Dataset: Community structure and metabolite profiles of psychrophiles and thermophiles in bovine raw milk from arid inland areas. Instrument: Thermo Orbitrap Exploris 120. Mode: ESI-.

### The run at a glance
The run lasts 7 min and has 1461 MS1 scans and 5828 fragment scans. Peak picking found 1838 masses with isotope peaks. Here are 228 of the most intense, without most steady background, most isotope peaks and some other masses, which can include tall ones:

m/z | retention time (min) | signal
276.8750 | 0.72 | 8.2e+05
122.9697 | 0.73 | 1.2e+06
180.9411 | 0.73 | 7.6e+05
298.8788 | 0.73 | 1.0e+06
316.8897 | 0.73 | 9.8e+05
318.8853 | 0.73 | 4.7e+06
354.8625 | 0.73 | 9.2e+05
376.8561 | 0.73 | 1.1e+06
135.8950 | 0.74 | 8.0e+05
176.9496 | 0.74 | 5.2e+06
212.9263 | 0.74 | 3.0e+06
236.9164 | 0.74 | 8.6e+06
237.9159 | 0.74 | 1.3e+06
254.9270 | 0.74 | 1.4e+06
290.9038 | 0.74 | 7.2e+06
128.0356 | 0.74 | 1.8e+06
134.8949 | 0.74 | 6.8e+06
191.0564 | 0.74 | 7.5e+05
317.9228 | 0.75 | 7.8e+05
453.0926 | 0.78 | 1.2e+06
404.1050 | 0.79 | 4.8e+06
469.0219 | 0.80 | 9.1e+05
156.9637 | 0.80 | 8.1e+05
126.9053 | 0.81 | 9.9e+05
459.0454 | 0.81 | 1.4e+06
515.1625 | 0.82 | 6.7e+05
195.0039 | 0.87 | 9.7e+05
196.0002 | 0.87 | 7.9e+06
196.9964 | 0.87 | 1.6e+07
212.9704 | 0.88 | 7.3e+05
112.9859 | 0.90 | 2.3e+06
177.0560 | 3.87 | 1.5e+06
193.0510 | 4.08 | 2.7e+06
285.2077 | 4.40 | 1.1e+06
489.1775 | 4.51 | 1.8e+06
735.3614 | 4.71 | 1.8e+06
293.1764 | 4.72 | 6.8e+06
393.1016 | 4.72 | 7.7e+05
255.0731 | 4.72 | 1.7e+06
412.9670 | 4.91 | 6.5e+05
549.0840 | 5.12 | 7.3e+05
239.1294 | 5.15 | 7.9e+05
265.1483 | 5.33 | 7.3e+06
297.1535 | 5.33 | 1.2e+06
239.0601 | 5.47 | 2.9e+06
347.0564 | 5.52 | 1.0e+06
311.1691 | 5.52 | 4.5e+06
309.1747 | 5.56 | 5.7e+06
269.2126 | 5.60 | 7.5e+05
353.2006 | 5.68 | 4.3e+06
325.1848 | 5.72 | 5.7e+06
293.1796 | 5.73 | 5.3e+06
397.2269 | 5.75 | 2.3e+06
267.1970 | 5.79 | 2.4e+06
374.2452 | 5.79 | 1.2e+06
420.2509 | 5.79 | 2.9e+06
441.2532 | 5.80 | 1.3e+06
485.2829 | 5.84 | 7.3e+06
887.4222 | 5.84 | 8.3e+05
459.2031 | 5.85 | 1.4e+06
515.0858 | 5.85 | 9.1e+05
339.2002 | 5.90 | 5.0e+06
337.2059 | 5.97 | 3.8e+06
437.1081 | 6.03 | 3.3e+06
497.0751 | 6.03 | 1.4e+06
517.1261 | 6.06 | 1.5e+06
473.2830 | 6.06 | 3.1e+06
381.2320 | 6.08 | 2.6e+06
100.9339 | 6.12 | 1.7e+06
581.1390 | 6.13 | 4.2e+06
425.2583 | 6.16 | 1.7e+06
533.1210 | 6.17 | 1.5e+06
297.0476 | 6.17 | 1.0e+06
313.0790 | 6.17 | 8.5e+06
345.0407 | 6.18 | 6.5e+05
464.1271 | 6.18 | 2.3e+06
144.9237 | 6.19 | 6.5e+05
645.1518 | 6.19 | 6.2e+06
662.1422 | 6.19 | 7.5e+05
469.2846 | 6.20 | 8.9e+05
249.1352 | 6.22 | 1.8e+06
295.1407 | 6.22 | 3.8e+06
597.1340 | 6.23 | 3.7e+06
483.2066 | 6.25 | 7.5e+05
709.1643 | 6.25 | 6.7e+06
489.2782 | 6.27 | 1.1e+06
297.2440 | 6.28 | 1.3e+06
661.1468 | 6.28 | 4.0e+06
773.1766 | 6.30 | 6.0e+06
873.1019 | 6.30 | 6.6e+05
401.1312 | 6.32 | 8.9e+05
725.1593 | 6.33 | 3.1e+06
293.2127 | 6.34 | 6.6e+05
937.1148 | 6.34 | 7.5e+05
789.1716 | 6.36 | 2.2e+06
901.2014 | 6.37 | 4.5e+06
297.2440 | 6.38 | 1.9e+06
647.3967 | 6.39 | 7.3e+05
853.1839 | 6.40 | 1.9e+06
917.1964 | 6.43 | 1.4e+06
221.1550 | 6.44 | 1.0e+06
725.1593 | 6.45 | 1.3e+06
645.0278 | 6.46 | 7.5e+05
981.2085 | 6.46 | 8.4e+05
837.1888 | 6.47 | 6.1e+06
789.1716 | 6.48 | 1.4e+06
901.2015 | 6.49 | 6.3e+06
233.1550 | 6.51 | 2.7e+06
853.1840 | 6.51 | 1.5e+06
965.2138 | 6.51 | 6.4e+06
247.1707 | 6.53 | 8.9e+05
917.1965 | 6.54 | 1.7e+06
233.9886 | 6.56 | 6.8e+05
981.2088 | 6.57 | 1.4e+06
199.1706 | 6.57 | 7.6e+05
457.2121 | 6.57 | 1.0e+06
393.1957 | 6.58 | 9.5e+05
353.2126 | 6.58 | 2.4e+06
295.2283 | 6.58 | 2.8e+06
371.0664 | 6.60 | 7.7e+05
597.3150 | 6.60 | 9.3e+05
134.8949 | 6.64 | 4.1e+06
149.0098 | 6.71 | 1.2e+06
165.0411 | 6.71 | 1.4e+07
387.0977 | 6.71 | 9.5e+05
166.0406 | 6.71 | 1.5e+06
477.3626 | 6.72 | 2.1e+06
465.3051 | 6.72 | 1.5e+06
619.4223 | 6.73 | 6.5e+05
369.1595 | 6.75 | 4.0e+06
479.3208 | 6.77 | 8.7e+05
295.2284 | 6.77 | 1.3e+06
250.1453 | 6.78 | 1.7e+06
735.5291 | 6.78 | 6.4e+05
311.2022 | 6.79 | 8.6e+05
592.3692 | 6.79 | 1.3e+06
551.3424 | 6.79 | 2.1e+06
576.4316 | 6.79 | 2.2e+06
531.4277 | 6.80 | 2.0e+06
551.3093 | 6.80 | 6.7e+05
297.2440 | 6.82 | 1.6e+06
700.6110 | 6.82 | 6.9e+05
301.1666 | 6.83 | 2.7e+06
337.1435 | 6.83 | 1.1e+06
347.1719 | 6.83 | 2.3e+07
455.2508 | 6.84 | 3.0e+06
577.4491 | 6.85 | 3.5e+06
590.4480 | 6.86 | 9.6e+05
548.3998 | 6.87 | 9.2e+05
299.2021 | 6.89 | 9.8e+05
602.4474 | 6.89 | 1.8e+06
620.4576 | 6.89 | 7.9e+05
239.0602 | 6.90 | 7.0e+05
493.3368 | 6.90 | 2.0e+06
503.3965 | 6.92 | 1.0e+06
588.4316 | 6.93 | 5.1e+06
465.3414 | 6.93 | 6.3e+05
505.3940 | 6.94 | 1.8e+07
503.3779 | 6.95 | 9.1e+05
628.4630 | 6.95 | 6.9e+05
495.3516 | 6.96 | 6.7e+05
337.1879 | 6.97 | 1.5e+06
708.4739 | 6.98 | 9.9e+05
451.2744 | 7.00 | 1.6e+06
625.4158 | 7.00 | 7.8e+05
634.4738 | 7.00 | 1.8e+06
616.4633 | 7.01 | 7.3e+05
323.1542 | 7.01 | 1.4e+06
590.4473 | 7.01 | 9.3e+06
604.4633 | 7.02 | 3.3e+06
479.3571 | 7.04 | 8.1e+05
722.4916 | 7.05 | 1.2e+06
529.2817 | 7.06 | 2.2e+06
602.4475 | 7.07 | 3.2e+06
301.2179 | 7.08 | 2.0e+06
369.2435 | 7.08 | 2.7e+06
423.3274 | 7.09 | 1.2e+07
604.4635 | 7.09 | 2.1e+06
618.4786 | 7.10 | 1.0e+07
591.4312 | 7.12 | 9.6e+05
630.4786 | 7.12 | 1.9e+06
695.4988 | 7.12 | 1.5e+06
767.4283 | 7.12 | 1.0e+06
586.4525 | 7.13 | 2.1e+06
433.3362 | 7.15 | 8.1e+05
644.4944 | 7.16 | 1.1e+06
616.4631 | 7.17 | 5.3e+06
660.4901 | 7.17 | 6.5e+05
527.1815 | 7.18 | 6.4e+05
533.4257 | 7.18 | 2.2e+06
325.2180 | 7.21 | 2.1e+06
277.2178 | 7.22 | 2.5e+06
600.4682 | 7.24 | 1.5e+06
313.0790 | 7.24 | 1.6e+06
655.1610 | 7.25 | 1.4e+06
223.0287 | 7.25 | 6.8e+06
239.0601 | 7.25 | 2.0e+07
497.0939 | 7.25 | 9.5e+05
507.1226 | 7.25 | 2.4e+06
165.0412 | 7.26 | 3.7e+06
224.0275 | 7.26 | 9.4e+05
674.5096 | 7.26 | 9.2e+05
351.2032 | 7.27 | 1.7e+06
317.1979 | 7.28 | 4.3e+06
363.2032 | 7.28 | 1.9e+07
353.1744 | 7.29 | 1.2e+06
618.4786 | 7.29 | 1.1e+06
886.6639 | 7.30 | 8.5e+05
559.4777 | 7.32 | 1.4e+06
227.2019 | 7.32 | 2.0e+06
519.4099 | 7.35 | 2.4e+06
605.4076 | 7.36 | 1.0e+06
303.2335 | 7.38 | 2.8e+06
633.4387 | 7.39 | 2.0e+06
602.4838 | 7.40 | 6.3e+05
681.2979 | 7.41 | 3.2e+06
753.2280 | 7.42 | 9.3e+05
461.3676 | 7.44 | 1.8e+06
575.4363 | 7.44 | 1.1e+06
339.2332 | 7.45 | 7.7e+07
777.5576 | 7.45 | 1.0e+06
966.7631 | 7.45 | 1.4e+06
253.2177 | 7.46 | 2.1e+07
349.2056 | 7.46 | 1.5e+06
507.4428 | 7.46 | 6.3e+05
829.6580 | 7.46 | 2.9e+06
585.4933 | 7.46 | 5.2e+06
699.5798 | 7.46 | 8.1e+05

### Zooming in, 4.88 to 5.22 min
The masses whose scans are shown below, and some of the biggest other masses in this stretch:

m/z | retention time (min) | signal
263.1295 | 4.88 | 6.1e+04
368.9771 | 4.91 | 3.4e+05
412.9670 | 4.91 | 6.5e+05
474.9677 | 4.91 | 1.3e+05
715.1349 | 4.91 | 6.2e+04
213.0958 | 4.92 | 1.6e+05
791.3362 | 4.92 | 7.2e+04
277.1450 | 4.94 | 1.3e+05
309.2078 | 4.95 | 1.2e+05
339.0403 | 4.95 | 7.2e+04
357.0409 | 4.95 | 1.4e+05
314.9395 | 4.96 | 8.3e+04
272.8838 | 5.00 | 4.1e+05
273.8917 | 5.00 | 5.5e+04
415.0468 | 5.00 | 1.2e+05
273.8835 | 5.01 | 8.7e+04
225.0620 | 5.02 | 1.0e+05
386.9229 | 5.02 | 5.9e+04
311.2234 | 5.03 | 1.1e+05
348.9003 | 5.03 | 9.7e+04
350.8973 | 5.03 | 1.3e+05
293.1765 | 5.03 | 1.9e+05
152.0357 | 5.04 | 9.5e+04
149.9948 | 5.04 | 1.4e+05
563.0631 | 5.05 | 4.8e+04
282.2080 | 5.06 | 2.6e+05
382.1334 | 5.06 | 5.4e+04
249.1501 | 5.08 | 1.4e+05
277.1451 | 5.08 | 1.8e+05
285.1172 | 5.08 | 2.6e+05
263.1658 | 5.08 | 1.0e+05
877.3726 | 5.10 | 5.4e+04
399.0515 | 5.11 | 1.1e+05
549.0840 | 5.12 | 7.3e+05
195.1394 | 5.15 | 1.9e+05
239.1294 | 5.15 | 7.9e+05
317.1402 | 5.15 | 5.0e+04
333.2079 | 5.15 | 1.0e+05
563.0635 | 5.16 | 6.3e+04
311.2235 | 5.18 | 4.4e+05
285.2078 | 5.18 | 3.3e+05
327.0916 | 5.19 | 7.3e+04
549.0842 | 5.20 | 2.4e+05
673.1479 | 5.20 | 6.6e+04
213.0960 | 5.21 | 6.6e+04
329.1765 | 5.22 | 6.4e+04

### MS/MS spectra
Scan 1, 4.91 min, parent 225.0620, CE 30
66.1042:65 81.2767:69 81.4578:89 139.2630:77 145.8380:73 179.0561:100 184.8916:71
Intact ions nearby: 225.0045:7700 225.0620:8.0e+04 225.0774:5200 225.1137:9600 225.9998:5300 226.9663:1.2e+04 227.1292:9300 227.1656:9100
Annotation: Composition C7H13O8-; not identified further. Some main peaks are unassigned, so the spectrum may be mixed.

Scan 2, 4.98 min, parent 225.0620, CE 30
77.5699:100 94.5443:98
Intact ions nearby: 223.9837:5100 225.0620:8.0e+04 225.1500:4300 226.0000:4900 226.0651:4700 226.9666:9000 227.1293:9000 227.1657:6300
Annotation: Composition C7H13O8-; not identified further. A better scan would help confirm this. Some main peaks are unassigned, so the spectrum may be mixed.

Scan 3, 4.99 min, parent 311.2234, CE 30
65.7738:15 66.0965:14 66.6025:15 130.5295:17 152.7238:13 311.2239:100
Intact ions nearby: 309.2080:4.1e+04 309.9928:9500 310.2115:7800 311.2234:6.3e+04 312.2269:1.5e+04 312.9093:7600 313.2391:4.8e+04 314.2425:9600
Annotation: Composition C18H31O4-; not identified further. A better scan would help confirm this.

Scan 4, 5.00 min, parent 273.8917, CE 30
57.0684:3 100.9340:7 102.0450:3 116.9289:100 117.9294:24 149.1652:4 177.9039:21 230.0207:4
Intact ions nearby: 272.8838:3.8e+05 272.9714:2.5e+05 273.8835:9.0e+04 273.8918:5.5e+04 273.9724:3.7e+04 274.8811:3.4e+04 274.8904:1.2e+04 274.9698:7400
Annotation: Reads as inorganic or metal-containing ion. Confidence 0.80. The spectrum may be mixed.

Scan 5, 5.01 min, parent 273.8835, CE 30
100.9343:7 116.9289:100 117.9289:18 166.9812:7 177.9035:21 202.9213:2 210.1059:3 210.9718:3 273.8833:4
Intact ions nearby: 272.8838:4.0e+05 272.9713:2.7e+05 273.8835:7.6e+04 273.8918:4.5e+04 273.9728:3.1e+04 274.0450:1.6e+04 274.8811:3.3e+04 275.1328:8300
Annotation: Reads as inorganic or metal-containing ion. Confidence 0.80. The spectrum may be mixed.

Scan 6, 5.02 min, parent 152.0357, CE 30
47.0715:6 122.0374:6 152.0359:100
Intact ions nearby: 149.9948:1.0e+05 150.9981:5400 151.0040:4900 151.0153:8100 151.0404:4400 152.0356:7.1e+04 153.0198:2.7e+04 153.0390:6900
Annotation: Composition C7H6NO3-; not identified further. A better scan would help confirm this.

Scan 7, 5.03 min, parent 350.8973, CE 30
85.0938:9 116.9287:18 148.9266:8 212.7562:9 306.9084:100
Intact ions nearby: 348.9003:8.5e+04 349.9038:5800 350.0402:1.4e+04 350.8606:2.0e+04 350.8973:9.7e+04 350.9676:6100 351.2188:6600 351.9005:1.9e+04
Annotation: Tentative composition C13H5Cl4O3-. The selected precursor is its M+2 isotope peak.

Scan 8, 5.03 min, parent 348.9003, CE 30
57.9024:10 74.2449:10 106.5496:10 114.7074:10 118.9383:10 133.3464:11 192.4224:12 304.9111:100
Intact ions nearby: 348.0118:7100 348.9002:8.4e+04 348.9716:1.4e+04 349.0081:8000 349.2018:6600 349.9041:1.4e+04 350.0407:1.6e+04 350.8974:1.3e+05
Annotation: C13H5Cl4O3-; most likely C13H6Cl4O3 as [M-H]-. No structure assigned. Confidence 0.79.
Ranked candidates for C13H6Cl4O3 [M-H]-: 4,5-dichloro-2-(3,4-dichlorophenoxy)benzoic acid, O=C(O)c1cc(Cl)c(Cl)cc1Oc1ccc(Cl)c(Cl)c1 (28%); other (72%)
Peak assignments: 304.9111 C12H5Cl4O- (CO2 lost)

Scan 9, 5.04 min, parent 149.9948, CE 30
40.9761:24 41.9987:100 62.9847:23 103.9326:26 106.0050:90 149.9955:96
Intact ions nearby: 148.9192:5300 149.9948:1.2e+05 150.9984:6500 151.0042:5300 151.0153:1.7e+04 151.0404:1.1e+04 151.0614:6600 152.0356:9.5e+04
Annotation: Tentative composition C5N3O3-.

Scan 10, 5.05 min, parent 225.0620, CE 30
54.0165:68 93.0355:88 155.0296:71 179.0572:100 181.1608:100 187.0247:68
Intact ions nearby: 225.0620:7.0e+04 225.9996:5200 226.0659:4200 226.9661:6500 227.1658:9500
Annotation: Composition C7H13O8-; not identified further.

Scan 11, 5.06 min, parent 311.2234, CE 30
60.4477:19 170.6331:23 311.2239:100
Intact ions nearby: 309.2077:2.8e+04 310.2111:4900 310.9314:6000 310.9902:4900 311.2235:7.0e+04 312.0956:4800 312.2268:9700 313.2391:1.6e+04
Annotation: Composition C18H31O4-; not identified further. A better scan would help confirm this.

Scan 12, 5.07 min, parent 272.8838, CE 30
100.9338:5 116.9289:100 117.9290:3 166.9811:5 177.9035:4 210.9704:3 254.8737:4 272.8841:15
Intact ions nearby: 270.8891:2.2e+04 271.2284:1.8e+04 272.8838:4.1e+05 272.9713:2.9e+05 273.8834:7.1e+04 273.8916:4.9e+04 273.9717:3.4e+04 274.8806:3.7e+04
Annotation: Reads as inorganic or metal-containing ion. Confidence 0.80.

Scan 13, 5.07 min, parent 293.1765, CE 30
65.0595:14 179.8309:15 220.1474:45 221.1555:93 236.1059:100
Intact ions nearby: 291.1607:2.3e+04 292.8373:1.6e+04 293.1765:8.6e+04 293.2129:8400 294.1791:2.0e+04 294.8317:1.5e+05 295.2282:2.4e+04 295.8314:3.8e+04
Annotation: C17H25O4-; most likely C17H26O4 as [M-H]-. No structure assigned. Confidence 0.72.
Peak assignments: 236.1059 C13H16O4-•; 221.1555 C14H21O2- (C3H4O2 lost); 220.1474 C14H20O2-•

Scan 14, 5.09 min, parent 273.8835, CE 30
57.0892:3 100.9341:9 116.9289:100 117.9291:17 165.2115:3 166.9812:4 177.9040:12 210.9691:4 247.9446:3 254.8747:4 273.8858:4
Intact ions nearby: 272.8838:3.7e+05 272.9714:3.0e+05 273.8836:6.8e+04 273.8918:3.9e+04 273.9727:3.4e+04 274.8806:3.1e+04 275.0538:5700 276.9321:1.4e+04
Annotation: Reads as inorganic or metal-containing ion. Confidence 0.80. The spectrum may be mixed.

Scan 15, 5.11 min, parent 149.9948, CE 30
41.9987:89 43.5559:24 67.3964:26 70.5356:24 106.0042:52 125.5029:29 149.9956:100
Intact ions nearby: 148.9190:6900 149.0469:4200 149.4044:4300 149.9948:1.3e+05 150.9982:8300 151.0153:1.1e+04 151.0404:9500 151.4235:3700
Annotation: C5N3O3-; most likely C5HN3O3 as [M-H]-. No structure assigned.

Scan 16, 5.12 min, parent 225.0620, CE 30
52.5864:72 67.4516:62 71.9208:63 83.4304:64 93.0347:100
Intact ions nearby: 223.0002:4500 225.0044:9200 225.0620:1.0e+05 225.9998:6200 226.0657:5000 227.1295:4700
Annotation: Composition C7H13O8-; not identified further. A better scan would help confirm this. Some main peaks are unassigned, so the spectrum may be mixed.

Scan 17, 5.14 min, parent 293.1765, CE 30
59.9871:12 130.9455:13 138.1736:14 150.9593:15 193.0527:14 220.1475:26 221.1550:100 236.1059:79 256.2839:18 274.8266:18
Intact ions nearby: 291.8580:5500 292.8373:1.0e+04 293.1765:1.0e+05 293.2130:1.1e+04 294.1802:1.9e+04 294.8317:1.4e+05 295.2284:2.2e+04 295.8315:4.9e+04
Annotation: Composition C17H25O4-; not identified further. A better scan would help confirm this. Confidence 0.98.
Peak assignments: 236.1059 C13H16O4-•; 221.1550 C14H21O2- (C3H4O2 lost); 220.1475 C14H20O2-•

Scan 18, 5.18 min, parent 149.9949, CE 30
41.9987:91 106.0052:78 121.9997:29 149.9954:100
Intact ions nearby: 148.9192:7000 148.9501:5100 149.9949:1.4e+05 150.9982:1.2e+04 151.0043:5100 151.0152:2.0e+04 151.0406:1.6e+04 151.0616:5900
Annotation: C5N3O3-; most likely C5HN3O3 as [M-H]-. No structure assigned. Confidence 0.82.
Ranked candidates for C5HN3O3 [M-H]-: [1,3]oxazolo[5,4-d]pyrimidine-2,5-dione, O=C1N=CC2=NC(=O)OC2=N1 (16%); pyrrolo[3,4-d]imidazole-2,4,6-trione, O=c1nc2c(=O)[nH]c(=O)c-2n1 (6%); other (78%)
Peak assignments: 149.9954 C5N3O3- (precursor); 121.9997 C4N3O2- (CO lost); 106.0052 C4N3O- (CO2 lost)

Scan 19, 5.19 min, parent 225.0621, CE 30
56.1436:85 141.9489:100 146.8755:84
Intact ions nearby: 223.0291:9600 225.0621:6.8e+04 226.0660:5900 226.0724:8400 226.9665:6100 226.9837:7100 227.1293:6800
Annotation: Composition C7H13O8-; not identified further. A better scan would help confirm this. Some main peaks are unassigned, so the spectrum may be mixed.

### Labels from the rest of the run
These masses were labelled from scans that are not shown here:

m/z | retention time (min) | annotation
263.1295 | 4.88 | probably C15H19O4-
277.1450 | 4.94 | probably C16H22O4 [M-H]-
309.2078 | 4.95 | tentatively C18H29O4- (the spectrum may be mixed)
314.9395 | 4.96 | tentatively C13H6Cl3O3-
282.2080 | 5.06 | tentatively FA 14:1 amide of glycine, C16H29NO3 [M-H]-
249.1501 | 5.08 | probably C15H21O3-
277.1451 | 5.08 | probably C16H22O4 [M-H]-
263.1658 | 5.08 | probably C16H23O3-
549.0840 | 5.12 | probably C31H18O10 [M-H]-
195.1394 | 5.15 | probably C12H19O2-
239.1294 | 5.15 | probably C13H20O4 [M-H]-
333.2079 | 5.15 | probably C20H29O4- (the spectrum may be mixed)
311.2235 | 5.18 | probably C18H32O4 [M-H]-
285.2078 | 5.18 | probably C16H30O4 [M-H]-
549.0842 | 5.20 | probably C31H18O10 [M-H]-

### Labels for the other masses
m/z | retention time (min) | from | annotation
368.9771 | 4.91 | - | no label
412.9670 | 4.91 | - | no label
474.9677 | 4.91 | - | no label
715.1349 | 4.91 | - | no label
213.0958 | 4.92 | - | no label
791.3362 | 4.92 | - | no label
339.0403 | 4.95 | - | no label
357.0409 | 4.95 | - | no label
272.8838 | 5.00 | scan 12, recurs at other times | probably an inorganic or metal-containing ion (perhaps background, or a peak's tail)
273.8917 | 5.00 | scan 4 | probably an inorganic or metal-containing ion
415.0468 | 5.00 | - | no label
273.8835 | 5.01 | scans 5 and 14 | probably an inorganic or metal-containing ion
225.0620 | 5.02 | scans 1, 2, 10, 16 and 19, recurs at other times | probably C7H13O8- (the spectrum may be mixed) (perhaps background, or a peak's tail)
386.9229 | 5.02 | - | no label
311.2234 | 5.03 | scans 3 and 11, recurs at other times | probably C18H31O4- (perhaps background, or a peak's tail)
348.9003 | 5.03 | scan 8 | probably C13H6Cl4O3 [M-H]-
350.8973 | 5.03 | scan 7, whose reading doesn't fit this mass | no label
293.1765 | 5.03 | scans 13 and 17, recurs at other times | probably C17H26O4 [M-H]- (perhaps background, or a peak's tail)
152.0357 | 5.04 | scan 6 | probably C7H6NO3-
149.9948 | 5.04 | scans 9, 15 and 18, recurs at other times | probably C5HN3O3 [M-H]- (perhaps background, or a peak's tail)
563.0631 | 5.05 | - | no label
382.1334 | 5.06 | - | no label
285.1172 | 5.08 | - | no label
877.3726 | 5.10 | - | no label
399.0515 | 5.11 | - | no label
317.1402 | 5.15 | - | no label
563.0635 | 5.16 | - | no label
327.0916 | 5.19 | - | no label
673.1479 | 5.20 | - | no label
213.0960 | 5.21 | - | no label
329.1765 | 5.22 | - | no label